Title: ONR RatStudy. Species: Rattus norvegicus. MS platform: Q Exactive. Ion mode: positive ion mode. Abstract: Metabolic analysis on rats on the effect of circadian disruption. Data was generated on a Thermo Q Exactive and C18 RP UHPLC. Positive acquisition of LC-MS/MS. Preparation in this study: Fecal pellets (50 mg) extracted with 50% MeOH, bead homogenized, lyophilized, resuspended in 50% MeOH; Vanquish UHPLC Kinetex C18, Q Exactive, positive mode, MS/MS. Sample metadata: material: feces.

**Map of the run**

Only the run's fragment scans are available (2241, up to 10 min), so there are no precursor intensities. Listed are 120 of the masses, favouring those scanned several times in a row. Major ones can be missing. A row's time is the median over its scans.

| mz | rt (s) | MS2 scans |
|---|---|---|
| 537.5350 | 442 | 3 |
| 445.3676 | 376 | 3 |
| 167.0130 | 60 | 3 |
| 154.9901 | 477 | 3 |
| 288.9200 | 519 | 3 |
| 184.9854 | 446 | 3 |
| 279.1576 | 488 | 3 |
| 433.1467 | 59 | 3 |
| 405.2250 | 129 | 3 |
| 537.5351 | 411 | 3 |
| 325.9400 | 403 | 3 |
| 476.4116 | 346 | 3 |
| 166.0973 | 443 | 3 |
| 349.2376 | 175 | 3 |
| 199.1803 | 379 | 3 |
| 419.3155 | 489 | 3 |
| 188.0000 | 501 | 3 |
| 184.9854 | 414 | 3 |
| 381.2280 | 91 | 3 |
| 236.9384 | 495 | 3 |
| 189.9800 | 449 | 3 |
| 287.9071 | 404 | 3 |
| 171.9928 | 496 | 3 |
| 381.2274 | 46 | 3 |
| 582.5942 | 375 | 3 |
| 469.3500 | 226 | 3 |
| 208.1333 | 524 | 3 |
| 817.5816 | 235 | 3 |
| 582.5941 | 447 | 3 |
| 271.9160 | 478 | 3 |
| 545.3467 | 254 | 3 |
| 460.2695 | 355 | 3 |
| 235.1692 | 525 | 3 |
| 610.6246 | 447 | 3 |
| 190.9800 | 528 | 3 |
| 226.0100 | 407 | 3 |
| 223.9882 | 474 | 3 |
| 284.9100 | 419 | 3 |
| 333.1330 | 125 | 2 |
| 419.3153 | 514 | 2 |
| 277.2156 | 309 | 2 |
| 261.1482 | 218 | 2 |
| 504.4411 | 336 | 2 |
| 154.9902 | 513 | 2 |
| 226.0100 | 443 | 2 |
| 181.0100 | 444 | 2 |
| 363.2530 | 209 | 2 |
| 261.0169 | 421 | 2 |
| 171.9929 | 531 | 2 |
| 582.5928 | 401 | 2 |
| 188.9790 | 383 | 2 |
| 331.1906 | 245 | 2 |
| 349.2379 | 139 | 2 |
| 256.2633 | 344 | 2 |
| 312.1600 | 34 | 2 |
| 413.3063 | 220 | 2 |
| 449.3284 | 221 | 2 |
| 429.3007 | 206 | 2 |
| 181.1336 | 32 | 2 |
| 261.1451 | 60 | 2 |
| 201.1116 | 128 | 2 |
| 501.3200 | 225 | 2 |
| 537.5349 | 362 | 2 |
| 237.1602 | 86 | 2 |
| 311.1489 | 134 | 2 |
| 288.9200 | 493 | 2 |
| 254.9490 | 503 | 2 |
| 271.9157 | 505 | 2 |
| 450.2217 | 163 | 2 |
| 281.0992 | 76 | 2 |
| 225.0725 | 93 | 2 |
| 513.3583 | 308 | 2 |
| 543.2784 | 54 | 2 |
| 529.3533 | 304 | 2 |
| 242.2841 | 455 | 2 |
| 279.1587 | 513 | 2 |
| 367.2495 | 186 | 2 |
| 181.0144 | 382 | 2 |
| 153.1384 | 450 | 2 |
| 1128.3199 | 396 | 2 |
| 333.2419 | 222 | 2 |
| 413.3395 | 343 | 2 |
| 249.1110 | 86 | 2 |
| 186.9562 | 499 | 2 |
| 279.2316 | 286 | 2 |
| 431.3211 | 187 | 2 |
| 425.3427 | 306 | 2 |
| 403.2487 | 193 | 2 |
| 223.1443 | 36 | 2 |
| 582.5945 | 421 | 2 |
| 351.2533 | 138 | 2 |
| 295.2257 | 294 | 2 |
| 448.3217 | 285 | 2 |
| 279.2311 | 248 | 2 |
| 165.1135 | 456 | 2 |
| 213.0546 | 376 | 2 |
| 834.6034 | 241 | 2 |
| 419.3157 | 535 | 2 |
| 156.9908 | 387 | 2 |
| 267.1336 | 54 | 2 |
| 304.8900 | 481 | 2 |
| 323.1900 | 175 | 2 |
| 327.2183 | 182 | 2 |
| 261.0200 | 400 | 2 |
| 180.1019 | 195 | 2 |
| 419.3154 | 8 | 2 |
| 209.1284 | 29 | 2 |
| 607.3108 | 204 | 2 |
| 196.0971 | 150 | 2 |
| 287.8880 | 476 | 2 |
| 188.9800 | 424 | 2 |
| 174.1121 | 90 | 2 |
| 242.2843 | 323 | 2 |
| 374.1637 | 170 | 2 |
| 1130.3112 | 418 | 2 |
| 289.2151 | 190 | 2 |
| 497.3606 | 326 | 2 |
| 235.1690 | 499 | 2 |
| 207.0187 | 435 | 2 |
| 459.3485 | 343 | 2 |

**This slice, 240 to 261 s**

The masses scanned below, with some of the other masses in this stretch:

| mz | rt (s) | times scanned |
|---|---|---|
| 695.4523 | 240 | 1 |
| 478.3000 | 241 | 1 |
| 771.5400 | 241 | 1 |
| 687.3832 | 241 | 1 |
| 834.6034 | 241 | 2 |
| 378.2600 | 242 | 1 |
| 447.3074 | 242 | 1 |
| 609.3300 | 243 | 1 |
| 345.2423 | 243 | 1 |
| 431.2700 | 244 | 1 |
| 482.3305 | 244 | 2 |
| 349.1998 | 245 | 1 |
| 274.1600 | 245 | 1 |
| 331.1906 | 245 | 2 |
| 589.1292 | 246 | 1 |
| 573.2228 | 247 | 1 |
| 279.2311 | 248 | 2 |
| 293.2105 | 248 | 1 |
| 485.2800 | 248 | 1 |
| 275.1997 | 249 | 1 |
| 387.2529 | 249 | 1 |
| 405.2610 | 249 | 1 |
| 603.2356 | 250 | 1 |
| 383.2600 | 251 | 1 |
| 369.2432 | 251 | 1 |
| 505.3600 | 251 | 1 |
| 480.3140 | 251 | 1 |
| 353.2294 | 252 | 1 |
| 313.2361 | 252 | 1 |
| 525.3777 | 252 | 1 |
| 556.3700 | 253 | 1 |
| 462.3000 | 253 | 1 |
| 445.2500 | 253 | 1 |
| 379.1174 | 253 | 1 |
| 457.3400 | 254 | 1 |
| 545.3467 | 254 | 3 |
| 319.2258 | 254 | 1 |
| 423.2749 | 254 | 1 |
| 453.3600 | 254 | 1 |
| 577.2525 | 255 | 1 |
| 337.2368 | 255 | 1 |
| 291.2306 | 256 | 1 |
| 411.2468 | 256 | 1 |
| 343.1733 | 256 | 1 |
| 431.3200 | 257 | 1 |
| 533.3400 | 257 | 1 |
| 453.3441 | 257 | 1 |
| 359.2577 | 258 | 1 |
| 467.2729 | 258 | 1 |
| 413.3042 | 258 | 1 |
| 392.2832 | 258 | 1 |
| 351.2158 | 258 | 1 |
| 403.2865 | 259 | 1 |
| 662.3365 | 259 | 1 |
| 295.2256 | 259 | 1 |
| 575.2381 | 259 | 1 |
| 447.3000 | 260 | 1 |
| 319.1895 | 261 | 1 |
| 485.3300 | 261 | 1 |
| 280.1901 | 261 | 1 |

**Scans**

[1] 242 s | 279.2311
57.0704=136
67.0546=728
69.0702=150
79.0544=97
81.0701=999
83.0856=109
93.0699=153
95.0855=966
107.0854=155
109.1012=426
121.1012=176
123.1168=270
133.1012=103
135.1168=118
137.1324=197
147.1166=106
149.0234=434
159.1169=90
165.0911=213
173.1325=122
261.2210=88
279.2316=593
Ion formula C18H31O2+; adduct and structure open. Likely class: Fatty Acyls.
Fragment ions:
- 279.2316 precursor
- 261.2210 C18H29O+ (loss of H2O)
- 165.0911 C10H13O2+ (loss of C8H18)
- 147.1166 C11H15+ (loss of C7H16O2)
- 137.1324 C10H17+ (loss of C8H14O2)
- 135.1168 C10H15+ (loss of C8H16O2)
- 133.1012 C10H13+ (loss of C8H18O2)
- 123.1168 C9H15+ (loss of C9H16O2)
- 109.1012 C8H13+ (loss of C10H18O2)
- 107.0854 C8H11+ (loss of C10H20O2)
- 95.0855 C7H11+ (loss of C11H20O2)
- 93.0699 C7H9+ (loss of C11H22O2)
- 83.0856 C6H11+ (loss of C12H20O2)
- 81.0701 C6H9+ (loss of C12H22O2)
- 79.0544 C6H7+
- 69.0702 C5H9+
- 67.0546 C5H7+
- 57.0704 C4H9+

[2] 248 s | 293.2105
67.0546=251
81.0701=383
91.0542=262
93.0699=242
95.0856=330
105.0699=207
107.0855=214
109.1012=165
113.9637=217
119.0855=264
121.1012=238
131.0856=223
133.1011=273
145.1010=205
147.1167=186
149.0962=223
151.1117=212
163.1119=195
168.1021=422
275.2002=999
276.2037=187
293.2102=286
Ion formula C18H29O3+; adduct and structure open. Likely class: Fatty Acyls.
Fragment ions:
- 293.2102 precursor
- 275.2002 C18H27O2+ (loss of H2O)
- 163.1119 C11H15O+ (loss of C7H14O2)
- 151.1117 C10H15O+ (loss of C8H14O2)
- 149.0962 C10H13O+ (loss of C8H16O2)
- 147.1167 C11H15+ (loss of C7H14O3)
- 145.1010 C11H13+ (loss of C7H16O3)
- 133.1011 C10H13+ (loss of C8H16O3)
- 131.0856 C10H11+ (loss of C8H18O3)
- 119.0855 C9H11+ (loss of C9H18O3)
- 109.1012 C8H13+ (loss of C10H16O3)
- 107.0855 C8H11+ (loss of C10H18O3)
- 105.0699 C8H9+ (loss of C10H20O3)
- 95.0856 C7H11+ (loss of C11H18O3)
- 93.0699 C7H9+
- 91.0542 C7H7+
- 81.0701 C6H9+
- 67.0546 C5H7+
Structure candidates for C18H28O3 [M+H]+, most likely first:
- FA 18:4+1O, CCC=CCC1C(=O)C=CC1CCCCCCCC(=O)O (0.10)
- none of these (0.90)

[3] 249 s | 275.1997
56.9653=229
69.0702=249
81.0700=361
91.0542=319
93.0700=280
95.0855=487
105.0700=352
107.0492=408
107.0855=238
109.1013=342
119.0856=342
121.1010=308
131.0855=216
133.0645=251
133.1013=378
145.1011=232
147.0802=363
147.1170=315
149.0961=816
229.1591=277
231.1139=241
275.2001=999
Ion formula C18H27O2+; adduct and structure open.
Fragment ions:
- 275.2001 precursor
- 229.1591 C16H21O+ (loss of C2H6O)
- 149.0961 C10H13O+ (loss of C8H14O)
- 147.1170 C11H15+ (loss of C7H12O2)
- 147.0802 C10H11O+ (loss of C8H16O)
- 145.1011 C11H13+ (loss of C7H14O2)
- 133.1013 C10H13+ (loss of C8H14O2)
- 133.0645 C9H9O+ (loss of C9H18O)
- 131.0855 C10H11+ (loss of C8H16O2)
- 119.0856 C9H11+ (loss of C9H16O2)
- 109.1013 C8H13+ (loss of C10H14O2)
- 107.0855 C8H11+ (loss of C10H16O2)
- 107.0492 C7H7O+ (loss of C11H20O)
- 105.0700 C8H9+ (loss of C10H18O2)
- 95.0855 C7H11+ (loss of C11H16O2)
- 93.0700 C7H9+ (loss of C11H18O2)
- 91.0542 C7H7+ (loss of C11H20O2)
- 81.0700 C6H9+ (loss of C12H18O2)
- 69.0702 C5H9+

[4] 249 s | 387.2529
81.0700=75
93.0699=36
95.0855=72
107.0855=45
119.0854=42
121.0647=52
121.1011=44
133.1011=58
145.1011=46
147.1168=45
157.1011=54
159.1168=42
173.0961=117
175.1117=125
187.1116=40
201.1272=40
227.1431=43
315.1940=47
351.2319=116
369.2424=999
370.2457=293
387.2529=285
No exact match. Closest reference: Cygnocholic acid, CC(CCC(=O)O)C1CC(O)C2C3C(O)CC4CC(O)CCC4(C)C3CCC12C ([M+H-2H2O]+ 373.2737), shifted by +13.9793 (+O -H2). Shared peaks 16, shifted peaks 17. That gives C24H35O4+. The scaffold is a hypothesis.
Fragment ions:
- 387.2529 precursor
- 369.2424 C24H33O3+ (loss of H2O)
- 351.2319 C24H31O2+ (loss of 2 H2O)
- 315.1940 C20H27O3+ (loss of C4H8O)
- 227.1431 C16H19O+ (loss of C8H16O3)
- 201.1272 C14H17O+ (loss of C10H18O3)
- 187.1116 C13H15O+
- 175.1117 C12H15O+
- 173.0961 C12H13O+
- 159.1168 C12H15+
- 157.1011 C12H13+
- 147.1168 C11H15+
- 145.1011 C11H13+
- 133.1011 C10H13+
- 121.0647 C8H9O+
- 119.0854 C9H11+
- 107.0855 C8H11+
- 95.0855 C7H11+

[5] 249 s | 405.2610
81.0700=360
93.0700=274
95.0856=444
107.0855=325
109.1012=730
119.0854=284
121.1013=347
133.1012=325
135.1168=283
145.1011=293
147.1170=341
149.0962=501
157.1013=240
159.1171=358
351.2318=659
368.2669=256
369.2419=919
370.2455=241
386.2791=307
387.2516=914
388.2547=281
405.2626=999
Likely formula C24H36O5 ([M+H]+, ion C24H37O5+). Likely class: Steroids and steroid derivatives. This scan alone may not settle the call.
Fragment ions:
- 405.2626 precursor
- 387.2516 C24H35O4+ (loss of H2O)
- 369.2419 C24H33O3+ (loss of 2 H2O)
- 351.2318 C24H31O2+ (loss of 3 H2O)
- 159.1171 C12H15+
- 157.1013 C12H13+
- 149.0962 C10H13O+
- 147.1170 C11H15+
- 145.1011 C11H13+
- 135.1168 C10H15+
- 133.1012 C10H13+
- 119.0854 C9H11+
- 109.1012 C8H13+
- 107.0855 C8H11+
- 95.0856 C7H11+
- 93.0700 C7H9+
- 81.0700 C6H9+
Structure candidates for C24H36O5 [M+H]+, most likely first:
- 2beta,3beta-Dihydroxy-6-oxo-5alpha-chol-7-en-24-oic acid, CC(CCC(=O)O)C1CCC2C3=CC(=O)C4CC(O)C(O)CC4(C)C3CCC21C (0.07)
- 6,7-diketolithocholic acid, CC(CCC(=O)O)C1CCC2C3C(=O)C(=O)C4CC(O)CCC4(C)C3CCC12C (0.06)
- 3alpha-Hydroxy-1,7-dioxo-5beta-cholan-24-oic Acid, CC(CCC(=O)O)C1CCC2C3C(=O)CC4CC(O)CC(=O)C4(C)C3CCC12C (0.04)
- none of these (0.83)

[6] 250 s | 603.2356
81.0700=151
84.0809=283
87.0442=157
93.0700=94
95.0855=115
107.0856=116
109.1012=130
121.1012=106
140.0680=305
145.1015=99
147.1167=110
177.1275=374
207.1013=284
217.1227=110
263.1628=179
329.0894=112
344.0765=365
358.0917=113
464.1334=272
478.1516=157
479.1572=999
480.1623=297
Low-mass fragments fit 147.1167 C11H15+, 145.1015 C11H13+, 109.1012 C8H13+, 107.0856 C8H11+, 95.0855 C7H11+, 93.0700 C7H9+, 87.0442 C4H7O2+, 84.0809 C5H10N+, 81.0700 C6H9+. Possible markers: 84.0809 (lysine or pipecolate immonium).

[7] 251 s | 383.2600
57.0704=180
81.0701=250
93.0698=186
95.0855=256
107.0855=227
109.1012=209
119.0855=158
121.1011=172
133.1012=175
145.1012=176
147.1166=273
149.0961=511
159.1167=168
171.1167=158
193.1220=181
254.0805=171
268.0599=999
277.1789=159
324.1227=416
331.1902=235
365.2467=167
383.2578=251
Low-mass fragments fit 171.1167 C13H15+, 159.1167 C12H15+, 147.1166 C11H15+, 145.1012 C11H13+, 133.1012 C10H13+, 119.0855 C9H11+, 109.1012 C8H13+, 107.0855 C8H11+, 95.0855 C7H11+, 93.0698 C7H9+, 81.0701 C6H9+, 57.0704 C4H9+.

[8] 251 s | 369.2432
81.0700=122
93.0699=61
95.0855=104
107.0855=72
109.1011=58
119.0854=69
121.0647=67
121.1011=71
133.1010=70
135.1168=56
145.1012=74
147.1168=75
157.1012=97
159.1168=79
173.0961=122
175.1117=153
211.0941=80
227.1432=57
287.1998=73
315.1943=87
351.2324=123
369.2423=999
Ion formula C24H33O3+; adduct and structure open. Likely class: Steroids and steroid derivatives.
Fragment ions:
- 369.2423 precursor
- 351.2324 C24H31O2+ (loss of H2O)
- 315.1943 C20H27O3+ (loss of C4H6)
- 287.1998 C19H27O2+ (loss of C5H6O)
- 227.1432 C16H19O+ (loss of C8H14O2)
- 175.1117 C12H15O+ (loss of C12H18O2)
- 173.0961 C12H13O+ (loss of C12H20O2)
- 159.1168 C12H15+
- 157.1012 C12H13+
- 147.1168 C11H15+
- 145.1012 C11H13+
- 135.1168 C10H15+
- 133.1010 C10H13+
- 121.0647 C8H9O+
- 119.0854 C9H11+
- 109.1011 C8H13+
- 107.0855 C8H11+
- 95.0855 C7H11+
- 93.0699 C7H9+
- 81.0700 C6H9+

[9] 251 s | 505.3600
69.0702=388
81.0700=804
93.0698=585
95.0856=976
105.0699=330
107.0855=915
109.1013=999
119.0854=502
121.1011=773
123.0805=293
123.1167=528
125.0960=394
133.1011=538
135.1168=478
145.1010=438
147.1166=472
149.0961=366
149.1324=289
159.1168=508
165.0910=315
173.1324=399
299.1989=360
Low-mass fragments fit 173.1324 C13H17+, 159.1168 C12H15+, 149.1324 C11H17+, 147.1166 C11H15+, 145.1010 C11H13+, 135.1168 C10H15+, 133.1011 C10H13+, 123.1167 C9H15+, 119.0854 C9H11+, 109.1013 C8H13+, 107.0855 C8H11+, 105.0699 C8H9+, 95.0856 C7H11+, 93.0698 C7H9+, 81.0700 C6H9+, 69.0702 C5H9+.

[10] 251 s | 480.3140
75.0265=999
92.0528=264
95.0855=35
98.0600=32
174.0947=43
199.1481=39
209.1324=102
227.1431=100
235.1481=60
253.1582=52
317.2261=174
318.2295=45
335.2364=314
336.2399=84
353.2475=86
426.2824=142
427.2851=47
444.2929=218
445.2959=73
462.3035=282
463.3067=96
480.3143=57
Likely formula C27H45NO4S ([M+H]+, ion C27H46NO4S+). Likely class: Steroids and steroid derivatives.
Fragment ions:
- 480.3143 precursor
- 462.3035 C27H44NO3S+ (loss of H2O)
- 444.2929 C27H42NO2S+ (loss of 2 H2O)
- 426.2824 C27H40NOS+ (loss of 3 H2O)
- 353.2475 C24H33O2+
- 335.2364 C24H31O+
- 317.2261 C24H29+
- 253.1582 C18H21O+
- 235.1481 C18H19+
- 227.1431 C16H19O+
- 209.1324 C16H17+
- 174.0947 C8H16NOS+
- 92.0528 C3H10NS+
- 75.0265 C3H7S+
Structure candidates for C27H45NO4S [M+H]+, most likely first:
- CSCCNC(=O)CCC(C)C1CCC2C3C(O)CC4CC(O)CCC4(C)C3CC(=O)C12C (in silico) (0.14)
- none of these (0.86)

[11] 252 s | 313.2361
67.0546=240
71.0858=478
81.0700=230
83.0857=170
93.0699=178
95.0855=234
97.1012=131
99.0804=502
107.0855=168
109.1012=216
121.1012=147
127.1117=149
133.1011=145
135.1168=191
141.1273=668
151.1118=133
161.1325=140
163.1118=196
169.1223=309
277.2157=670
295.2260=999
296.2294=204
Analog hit: FA 18:2;O | [M+H]+ | delta +15.9949 | +O. 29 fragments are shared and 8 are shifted. That gives C18H32O4 ([M+H]+). Reads as an extra oxygen (hydroxylated or oxidized form). The link is tentative.
Fragment ions:
- 295.2260 C18H31O3+ (loss of H2O)
- 277.2157 C18H29O2+ (loss of 2 H2O)
- 169.1223 C10H17O2+ (loss of C8H16O2)
- 163.1118 C11H15O+
- 161.1325 C12H17+
- 151.1118 C10H15O+ (loss of C8H18O3)
- 135.1168 C10H15+ (loss of C8H18O4)
- 133.1011 C10H13+
- 127.1117 C8H15O+ (loss of C10H18O3)
- 109.1012 C8H13+
- 107.0855 C8H11+
- 99.0804 C6H11O+
- 97.1012 C7H13+
- 95.0855 C7H11+
- 93.0699 C7H9+
- 83.0857 C6H11+
- 81.0700 C6H9+
- 71.0858 C5H11+
- 67.0546 C5H7+

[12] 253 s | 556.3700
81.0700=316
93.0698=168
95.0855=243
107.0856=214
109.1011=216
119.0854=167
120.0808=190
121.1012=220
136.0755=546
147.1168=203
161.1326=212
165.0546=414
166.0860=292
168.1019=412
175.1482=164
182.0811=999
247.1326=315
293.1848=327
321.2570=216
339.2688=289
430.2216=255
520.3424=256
Tentative composition C27H50N5O7+. The call may need more than this one scan.
Fragment ions:
- 339.2688 C24H35O+
- 321.2570 C24H33+
- 247.1326 C15H19O3+
- 182.0811 C9H12NO3+
- 175.1482 C13H19+
- 168.1019 C9H14NO2+
- 166.0860 C9H12NO2+
- 165.0546 C9H9O3+
- 161.1326 C12H17+
- 147.1168 C11H15+
- 136.0755 C8H10NO+
- 120.0808 C8H10N+
- 119.0854 C9H11+
- 109.1011 C8H13+
- 107.0856 C8H11+
- 95.0855 C7H11+
- 93.0698 C7H9+
- 81.0700 C6H9+

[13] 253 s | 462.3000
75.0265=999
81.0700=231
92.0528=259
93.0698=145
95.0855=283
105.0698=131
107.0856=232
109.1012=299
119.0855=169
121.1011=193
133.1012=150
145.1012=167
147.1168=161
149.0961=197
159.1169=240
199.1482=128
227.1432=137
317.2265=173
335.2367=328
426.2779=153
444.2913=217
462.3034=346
Comes out with scan 10, and the two masses fit one molecule, C27H45NO4S, as [M+H]+ there and [M+H-H2O]+ here. So this ion is probably C27H44NO3S+.
Fragment ions:
- 462.3034 precursor
- 444.2913 C27H42NO2S+ (loss of H2O)
- 335.2367 C24H31O+
- 317.2265 C24H29+
- 227.1432 C16H19O+
- 199.1482 C15H19+
- 159.1169 C12H15+
- 149.0961 C10H13O+
- 147.1168 C11H15+
- 145.1012 C11H13+
- 133.1012 C10H13+
- 119.0855 C9H11+
- 109.1012 C8H13+
- 107.0856 C8H11+
- 105.0698 C8H9+
- 95.0855 C7H11+
- 93.0698 C7H9+
- 92.0528 C3H10NS+
- 81.0700 C6H9+
- 75.0265 C3H7S+
Structure candidates for C27H43NO3S [M+H]+, most likely first:
- CSCCNC(=O)CCC(C)C1CCC2C3C(=O)CC4CC(=O)CCC4(C)C3CCC12C (in silico) (0.18)
- none of these (0.82)

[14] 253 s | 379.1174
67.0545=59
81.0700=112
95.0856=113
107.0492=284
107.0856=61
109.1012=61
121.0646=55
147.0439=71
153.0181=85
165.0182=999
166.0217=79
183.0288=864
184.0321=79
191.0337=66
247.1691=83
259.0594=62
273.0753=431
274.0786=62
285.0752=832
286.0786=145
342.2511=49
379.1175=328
Likely formula C22H18O6 ([M+H]+, ion C22H19O6+). Likely class: Diarylheptanoids.
Fragment ions:
- 379.1175 precursor
- 285.0752 C16H13O5+ (loss of C6H6O)
- 273.0753 C15H13O5+ (loss of C7H6O)
- 259.0594 C14H11O5+ (loss of C8H8O)
- 191.0337 C10H7O4+ (loss of C12H12O2)
- 183.0288 C8H7O5+ (loss of C14H12O)
- 165.0182 C8H5O4+
- 153.0181 C7H5O4+
- 147.0439 C9H7O2+
- 121.0646 C8H9O+
- 107.0856 C8H11+
- 107.0492 C7H7O+
- 95.0856 C7H11+
- 81.0700 C6H9+
- 67.0545 C5H7+
Structure candidates for C22H18O6 [M+H]+, most likely first:
- Phelligrin A, O=C1CC(c2ccc(O)cc2)Oc2cc(O)c(Cc3ccccc3O)c(O)c21 (0.13)
- O=C1CC(c2ccc(O)cc2)Oc2c(Cc3ccccc3O)c(O)cc(O)c21 (in silico) (0.04)
- none of these (0.83)

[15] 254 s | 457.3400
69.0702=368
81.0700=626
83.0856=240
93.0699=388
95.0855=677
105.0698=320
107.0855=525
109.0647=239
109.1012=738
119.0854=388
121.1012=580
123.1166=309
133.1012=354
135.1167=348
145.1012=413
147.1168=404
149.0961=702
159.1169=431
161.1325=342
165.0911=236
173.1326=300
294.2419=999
Low-mass fragments fit 173.1326 C13H17+, 161.1325 C12H17+, 159.1169 C12H15+, 147.1168 C11H15+, 145.1012 C11H13+, 135.1167 C10H15+, 133.1012 C10H13+, 123.1166 C9H15+, 119.0854 C9H11+, 109.1012 C8H13+, 107.0855 C8H11+, 105.0698 C8H9+, 95.0855 C7H11+, 93.0699 C7H9+, 83.0856 C6H11+, 81.0700 C6H9+, 69.0702 C5H9+. Tentative formulas, best first: C28H45N2O3+ 0.13.

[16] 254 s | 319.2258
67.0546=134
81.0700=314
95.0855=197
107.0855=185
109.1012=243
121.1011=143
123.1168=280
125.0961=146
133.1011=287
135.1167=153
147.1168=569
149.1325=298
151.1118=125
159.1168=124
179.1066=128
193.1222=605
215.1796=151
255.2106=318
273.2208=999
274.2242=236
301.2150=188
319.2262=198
Ion formula C20H31O3+; adduct and structure open. Likely class: Prenol lipids.
Fragment ions:
- 319.2262 precursor
- 301.2150 C20H29O2+ (loss of H2O)
- 273.2208 C19H29O+ (loss of CH2O2)
- 255.2106 C19H27+ (loss of CH2O2 + H2O)
- 215.1796 C16H23+ (loss of C4H8O3)
- 193.1222 C12H17O2+ (loss of C8H14O)
- 179.1066 C11H15O2+ (loss of C9H16O)
- 159.1168 C12H15+ (loss of C8H16O3)
- 151.1118 C10H15O+ (loss of C10H16O2)
- 149.1325 C11H17+ (loss of C9H14O3)
- 147.1168 C11H15+ (loss of C9H16O3)
- 135.1167 C10H15+ (loss of C10H16O3)
- 133.1011 C10H13+ (loss of C10H18O3)
- 125.0961 C8H13O+ (loss of C12H18O2)
- 123.1168 C9H15+ (loss of C11H16O3)
- 109.1012 C8H13+
- 107.0855 C8H11+
- 95.0855 C7H11+
- 81.0700 C6H9+
- 67.0546 C5H7+

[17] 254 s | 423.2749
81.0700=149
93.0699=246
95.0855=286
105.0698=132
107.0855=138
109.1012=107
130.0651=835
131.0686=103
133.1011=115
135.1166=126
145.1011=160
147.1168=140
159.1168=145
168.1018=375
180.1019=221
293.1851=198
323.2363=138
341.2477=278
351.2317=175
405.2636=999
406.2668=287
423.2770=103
Ion formula C24H39O6+; adduct and structure open. Another ion of the same compound would help confirm this.
Fragment ions:
- 423.2770 precursor
- 405.2636 C24H37O5+ (loss of H2O)
- 351.2317 C24H31O2+
- 341.2477 C23H33O2+
- 323.2363 C23H31O+
- 159.1168 C12H15+
- 147.1168 C11H15+
- 145.1011 C11H13+
- 135.1166 C10H15+
- 133.1011 C10H13+
- 109.1012 C8H13+
- 107.0855 C8H11+
- 105.0698 C8H9+
- 95.0855 C7H11+
- 93.0699 C7H9+
- 81.0700 C6H9+

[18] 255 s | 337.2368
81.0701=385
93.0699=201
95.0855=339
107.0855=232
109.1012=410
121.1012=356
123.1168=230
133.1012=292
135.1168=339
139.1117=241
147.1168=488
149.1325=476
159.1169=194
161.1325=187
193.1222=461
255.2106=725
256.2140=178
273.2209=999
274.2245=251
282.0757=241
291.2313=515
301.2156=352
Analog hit: 1-Naphthalenepentanoic acid, decahydro-5-(methoxycarbonyl)-beta,5,8a-trimethyl-2-methylene- | C=C1CCC2C(C)(C(=O)OC)CCCC2(C)C1CCC(C)CC(=O)O | [M+H]+ | delta -14.0157 | -CH2. 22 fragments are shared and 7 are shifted. Ion C20H33O4+, neutral C20H32O4. Treat the relationship as a lead only.
Fragment ions:
- 301.2156 C20H29O2+ (loss of 2 H2O)
- 291.2313 C19H31O2+ (loss of CH2O2)
- 273.2209 C19H29O+ (loss of CH2O2 + H2O)
- 255.2106 C19H27+
- 193.1222 C12H17O2+ (loss of C8H16O2)
- 161.1325 C12H17+ (loss of C8H16O4)
- 159.1169 C12H15+ (loss of C8H18O4)
- 149.1325 C11H17+ (loss of C9H16O4)
- 147.1168 C11H15+ (loss of C9H18O4)
- 139.1117 C9H15O+ (loss of C11H18O3)
- 135.1168 C10H15+
- 133.1012 C10H13+
- 123.1168 C9H15+
- 109.1012 C8H13+
- 107.0855 C8H11+
- 95.0855 C7H11+
- 93.0699 C7H9+
- 81.0701 C6H9+

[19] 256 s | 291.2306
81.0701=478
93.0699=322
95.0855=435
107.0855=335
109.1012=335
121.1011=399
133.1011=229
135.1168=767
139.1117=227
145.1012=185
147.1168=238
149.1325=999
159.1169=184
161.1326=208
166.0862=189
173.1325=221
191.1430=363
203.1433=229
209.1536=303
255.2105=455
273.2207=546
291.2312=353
Ion formula C19H31O2+; adduct and structure open.
Fragment ions:
- 291.2312 precursor
- 273.2207 C19H29O+ (loss of H2O)
- 255.2105 C19H27+ (loss of 2 H2O)
- 209.1536 C13H21O2+ (loss of C6H10)
- 203.1433 C14H19O+ (loss of C5H12O)
- 191.1430 C13H19O+ (loss of C6H12O)
- 173.1325 C13H17+ (loss of C6H14O2)
- 161.1326 C12H17+ (loss of C7H14O2)
- 159.1169 C12H15+ (loss of C7H16O2)
- 149.1325 C11H17+ (loss of C8H14O2)
- 147.1168 C11H15+ (loss of C8H16O2)
- 145.1012 C11H13+ (loss of C8H18O2)
- 139.1117 C9H15O+ (loss of C10H16O)
- 135.1168 C10H15+ (loss of C9H16O2)
- 133.1011 C10H13+ (loss of C9H18O2)
- 109.1012 C8H13+ (loss of C11H18O2)
- 107.0855 C8H11+ (loss of C11H20O2)
- 95.0855 C7H11+ (loss of C12H20O2)
- 93.0699 C7H9+ (loss of C12H22O2)
- 81.0701 C6H9+

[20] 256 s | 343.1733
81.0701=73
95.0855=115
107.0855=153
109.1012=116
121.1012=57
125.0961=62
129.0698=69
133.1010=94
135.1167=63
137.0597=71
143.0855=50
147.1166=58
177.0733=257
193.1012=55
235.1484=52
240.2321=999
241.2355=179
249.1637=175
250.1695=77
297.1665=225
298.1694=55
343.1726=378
Low-mass fragments fit 147.1166 C11H15+, 143.0855 C11H11+, 135.1167 C10H15+, 133.1010 C10H13+, 129.0698 C10H9+, 109.1012 C8H13+, 107.0855 C8H11+, 95.0855 C7H11+, 81.0701 C6H9+.

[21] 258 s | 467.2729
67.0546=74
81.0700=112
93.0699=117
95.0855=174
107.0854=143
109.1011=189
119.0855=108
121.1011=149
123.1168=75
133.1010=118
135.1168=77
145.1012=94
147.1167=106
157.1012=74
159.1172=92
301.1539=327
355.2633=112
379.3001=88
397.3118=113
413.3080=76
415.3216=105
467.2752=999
Low-mass fragments fit 159.1172 C12H15+, 157.1012 C12H13+, 147.1167 C11H15+, 145.1012 C11H13+, 135.1168 C10H15+, 133.1010 C10H13+, 123.1168 C9H15+, 119.0855 C9H11+, 109.1011 C8H13+, 107.0854 C8H11+, 95.0855 C7H11+, 93.0699 C7H9+, 81.0700 C6H9+, 67.0546 C5H7+.

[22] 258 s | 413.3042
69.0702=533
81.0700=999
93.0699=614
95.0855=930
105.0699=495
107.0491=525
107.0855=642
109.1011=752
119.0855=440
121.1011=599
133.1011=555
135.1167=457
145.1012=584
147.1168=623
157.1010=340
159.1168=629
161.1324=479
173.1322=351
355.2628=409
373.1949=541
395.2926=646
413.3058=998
Ion formula C27H41O3+; adduct and structure open. Likely class: Steroids and steroid derivatives.
Fragment ions:
- 413.3058 precursor
- 395.2926 C27H39O2+ (loss of H2O)
- 355.2628 C24H35O2+ (loss of C3H6O)
- 173.1322 C13H17+
- 161.1324 C12H17+
- 159.1168 C12H15+
- 157.1010 C12H13+
- 147.1168 C11H15+
- 145.1012 C11H13+
- 135.1167 C10H15+
- 133.1011 C10H13+
- 119.0855 C9H11+
- 109.1011 C8H13+
- 107.0855 C8H11+
- 107.0491 C7H7O+
- 105.0699 C8H9+
- 95.0855 C7H11+
- 93.0699 C7H9+
- 81.0700 C6H9+
- 69.0702 C5H9+

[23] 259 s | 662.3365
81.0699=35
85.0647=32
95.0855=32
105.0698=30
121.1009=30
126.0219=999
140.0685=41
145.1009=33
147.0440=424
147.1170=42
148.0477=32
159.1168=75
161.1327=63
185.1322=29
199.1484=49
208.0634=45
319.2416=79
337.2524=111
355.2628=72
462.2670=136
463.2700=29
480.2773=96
Likely formula C35H51NO9S ([M+H]+, ion C35H52NO9S+). Likely class: Steroids and steroid derivatives.
Fragment ions:
- 355.2628 C24H35O2+
- 337.2524 C24H33O+
- 319.2416 C24H31+
- 208.0634 C7H14NO4S+
- 199.1484 C15H19+
- 161.1327 C12H17+
- 159.1168 C12H15+
- 147.1170 C11H15+
- 147.0440 C9H7O2+
- 126.0219 C2H8NO3S+

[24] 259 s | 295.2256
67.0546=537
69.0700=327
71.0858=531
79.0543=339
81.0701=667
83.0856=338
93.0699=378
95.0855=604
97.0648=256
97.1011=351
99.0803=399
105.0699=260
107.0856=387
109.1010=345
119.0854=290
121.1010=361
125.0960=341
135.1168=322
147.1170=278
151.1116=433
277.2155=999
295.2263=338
Ion formula C18H31O3+; adduct and structure open.
Fragment ions:
- 295.2263 precursor
- 277.2155 C18H29O2+ (loss of H2O)
- 151.1116 C10H15O+ (loss of C8H16O2)
- 147.1170 C11H15+ (loss of C7H16O3)
- 135.1168 C10H15+ (loss of C8H16O3)
- 125.0960 C8H13O+ (loss of C10H18O2)
- 119.0854 C9H11+ (loss of C9H20O3)
- 109.1010 C8H13+ (loss of C10H18O3)
- 107.0856 C8H11+ (loss of C10H20O3)
- 105.0699 C8H9+ (loss of C10H22O3)
- 99.0803 C6H11O+ (loss of C12H20O2)
- 97.1011 C7H13+ (loss of C11H18O3)
- 97.0648 C6H9O+ (loss of C12H22O2)
- 95.0855 C7H11+
- 93.0699 C7H9+
- 83.0856 C6H11+
- 81.0701 C6H9+
- 79.0543 C6H7+
- 71.0858 C5H11+
- 69.0700 C5H9+
- 67.0546 C5H7+

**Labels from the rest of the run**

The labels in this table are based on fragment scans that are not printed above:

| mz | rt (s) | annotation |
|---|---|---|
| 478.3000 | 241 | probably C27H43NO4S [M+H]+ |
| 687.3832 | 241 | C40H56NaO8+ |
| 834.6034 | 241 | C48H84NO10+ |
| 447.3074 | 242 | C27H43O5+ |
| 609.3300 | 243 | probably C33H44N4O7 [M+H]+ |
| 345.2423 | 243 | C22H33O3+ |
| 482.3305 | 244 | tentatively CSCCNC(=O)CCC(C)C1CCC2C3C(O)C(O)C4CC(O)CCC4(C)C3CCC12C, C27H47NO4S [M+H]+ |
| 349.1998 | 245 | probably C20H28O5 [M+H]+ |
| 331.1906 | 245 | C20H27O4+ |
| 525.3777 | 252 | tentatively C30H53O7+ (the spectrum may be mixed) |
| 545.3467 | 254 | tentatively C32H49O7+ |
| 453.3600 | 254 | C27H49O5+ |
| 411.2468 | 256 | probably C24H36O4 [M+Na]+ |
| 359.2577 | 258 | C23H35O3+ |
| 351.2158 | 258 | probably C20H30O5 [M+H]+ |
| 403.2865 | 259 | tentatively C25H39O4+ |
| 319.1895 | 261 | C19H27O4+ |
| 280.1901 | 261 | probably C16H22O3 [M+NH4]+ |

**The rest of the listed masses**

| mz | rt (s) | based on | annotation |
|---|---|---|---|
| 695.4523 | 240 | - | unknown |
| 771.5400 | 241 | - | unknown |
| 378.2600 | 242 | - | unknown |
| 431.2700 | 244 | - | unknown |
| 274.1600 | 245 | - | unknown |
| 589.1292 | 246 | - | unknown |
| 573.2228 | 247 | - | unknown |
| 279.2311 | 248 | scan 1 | C18H31O2+ |
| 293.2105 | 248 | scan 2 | C18H29O3+ |
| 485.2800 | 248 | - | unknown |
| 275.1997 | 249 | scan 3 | C18H27O2+ |
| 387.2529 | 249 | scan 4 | C24H35O4+ |
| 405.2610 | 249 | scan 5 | probably C24H36O5 [M+H]+ |
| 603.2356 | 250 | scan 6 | unknown |
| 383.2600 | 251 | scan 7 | unknown |
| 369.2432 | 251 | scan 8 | C24H33O3+ |
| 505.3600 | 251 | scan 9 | unknown |
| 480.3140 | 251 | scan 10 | probably C27H45NO4S [M+H]+ |
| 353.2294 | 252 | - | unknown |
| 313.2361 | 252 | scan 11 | probably C18H32O4 [M+H]+ |
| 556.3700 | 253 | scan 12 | tentatively C27H50N5O7+ |
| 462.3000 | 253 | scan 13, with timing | probably [M+H-H2O]+ of the molecule that gives 480.3140 (C27H45NO4S) |
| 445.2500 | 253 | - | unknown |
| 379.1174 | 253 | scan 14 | probably C22H18O6 [M+H]+ |
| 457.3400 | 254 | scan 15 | unknown |
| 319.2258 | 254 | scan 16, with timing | probably [M+H-H2O]+ of the molecule that gives 337.2368 (C20H32O4) |
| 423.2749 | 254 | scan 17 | probably C24H39O6+ |
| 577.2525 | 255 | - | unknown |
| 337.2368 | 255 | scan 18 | probably C20H32O4 [M+H]+ |
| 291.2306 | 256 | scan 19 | C19H31O2+ |
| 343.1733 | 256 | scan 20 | unknown |
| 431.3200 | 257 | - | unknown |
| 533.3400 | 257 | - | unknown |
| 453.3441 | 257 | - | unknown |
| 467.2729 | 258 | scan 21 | unknown |
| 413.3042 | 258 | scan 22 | C27H41O3+ |
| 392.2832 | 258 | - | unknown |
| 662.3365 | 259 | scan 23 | probably C35H51NO9S [M+H]+ |
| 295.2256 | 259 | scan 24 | C18H31O3+ |
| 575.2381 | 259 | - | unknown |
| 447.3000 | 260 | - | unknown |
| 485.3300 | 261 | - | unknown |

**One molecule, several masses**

- At 251 s, 2 masses probably come from one molecule, C27H45NO4S: 480.3140 [M+H]+ and 462.3000 [M+H-H2O]+.
- At 255 s, 2 masses probably come from one molecule, C20H32O4: 337.2368 [M+H]+ and 319.2258 [M+H-H2O]+.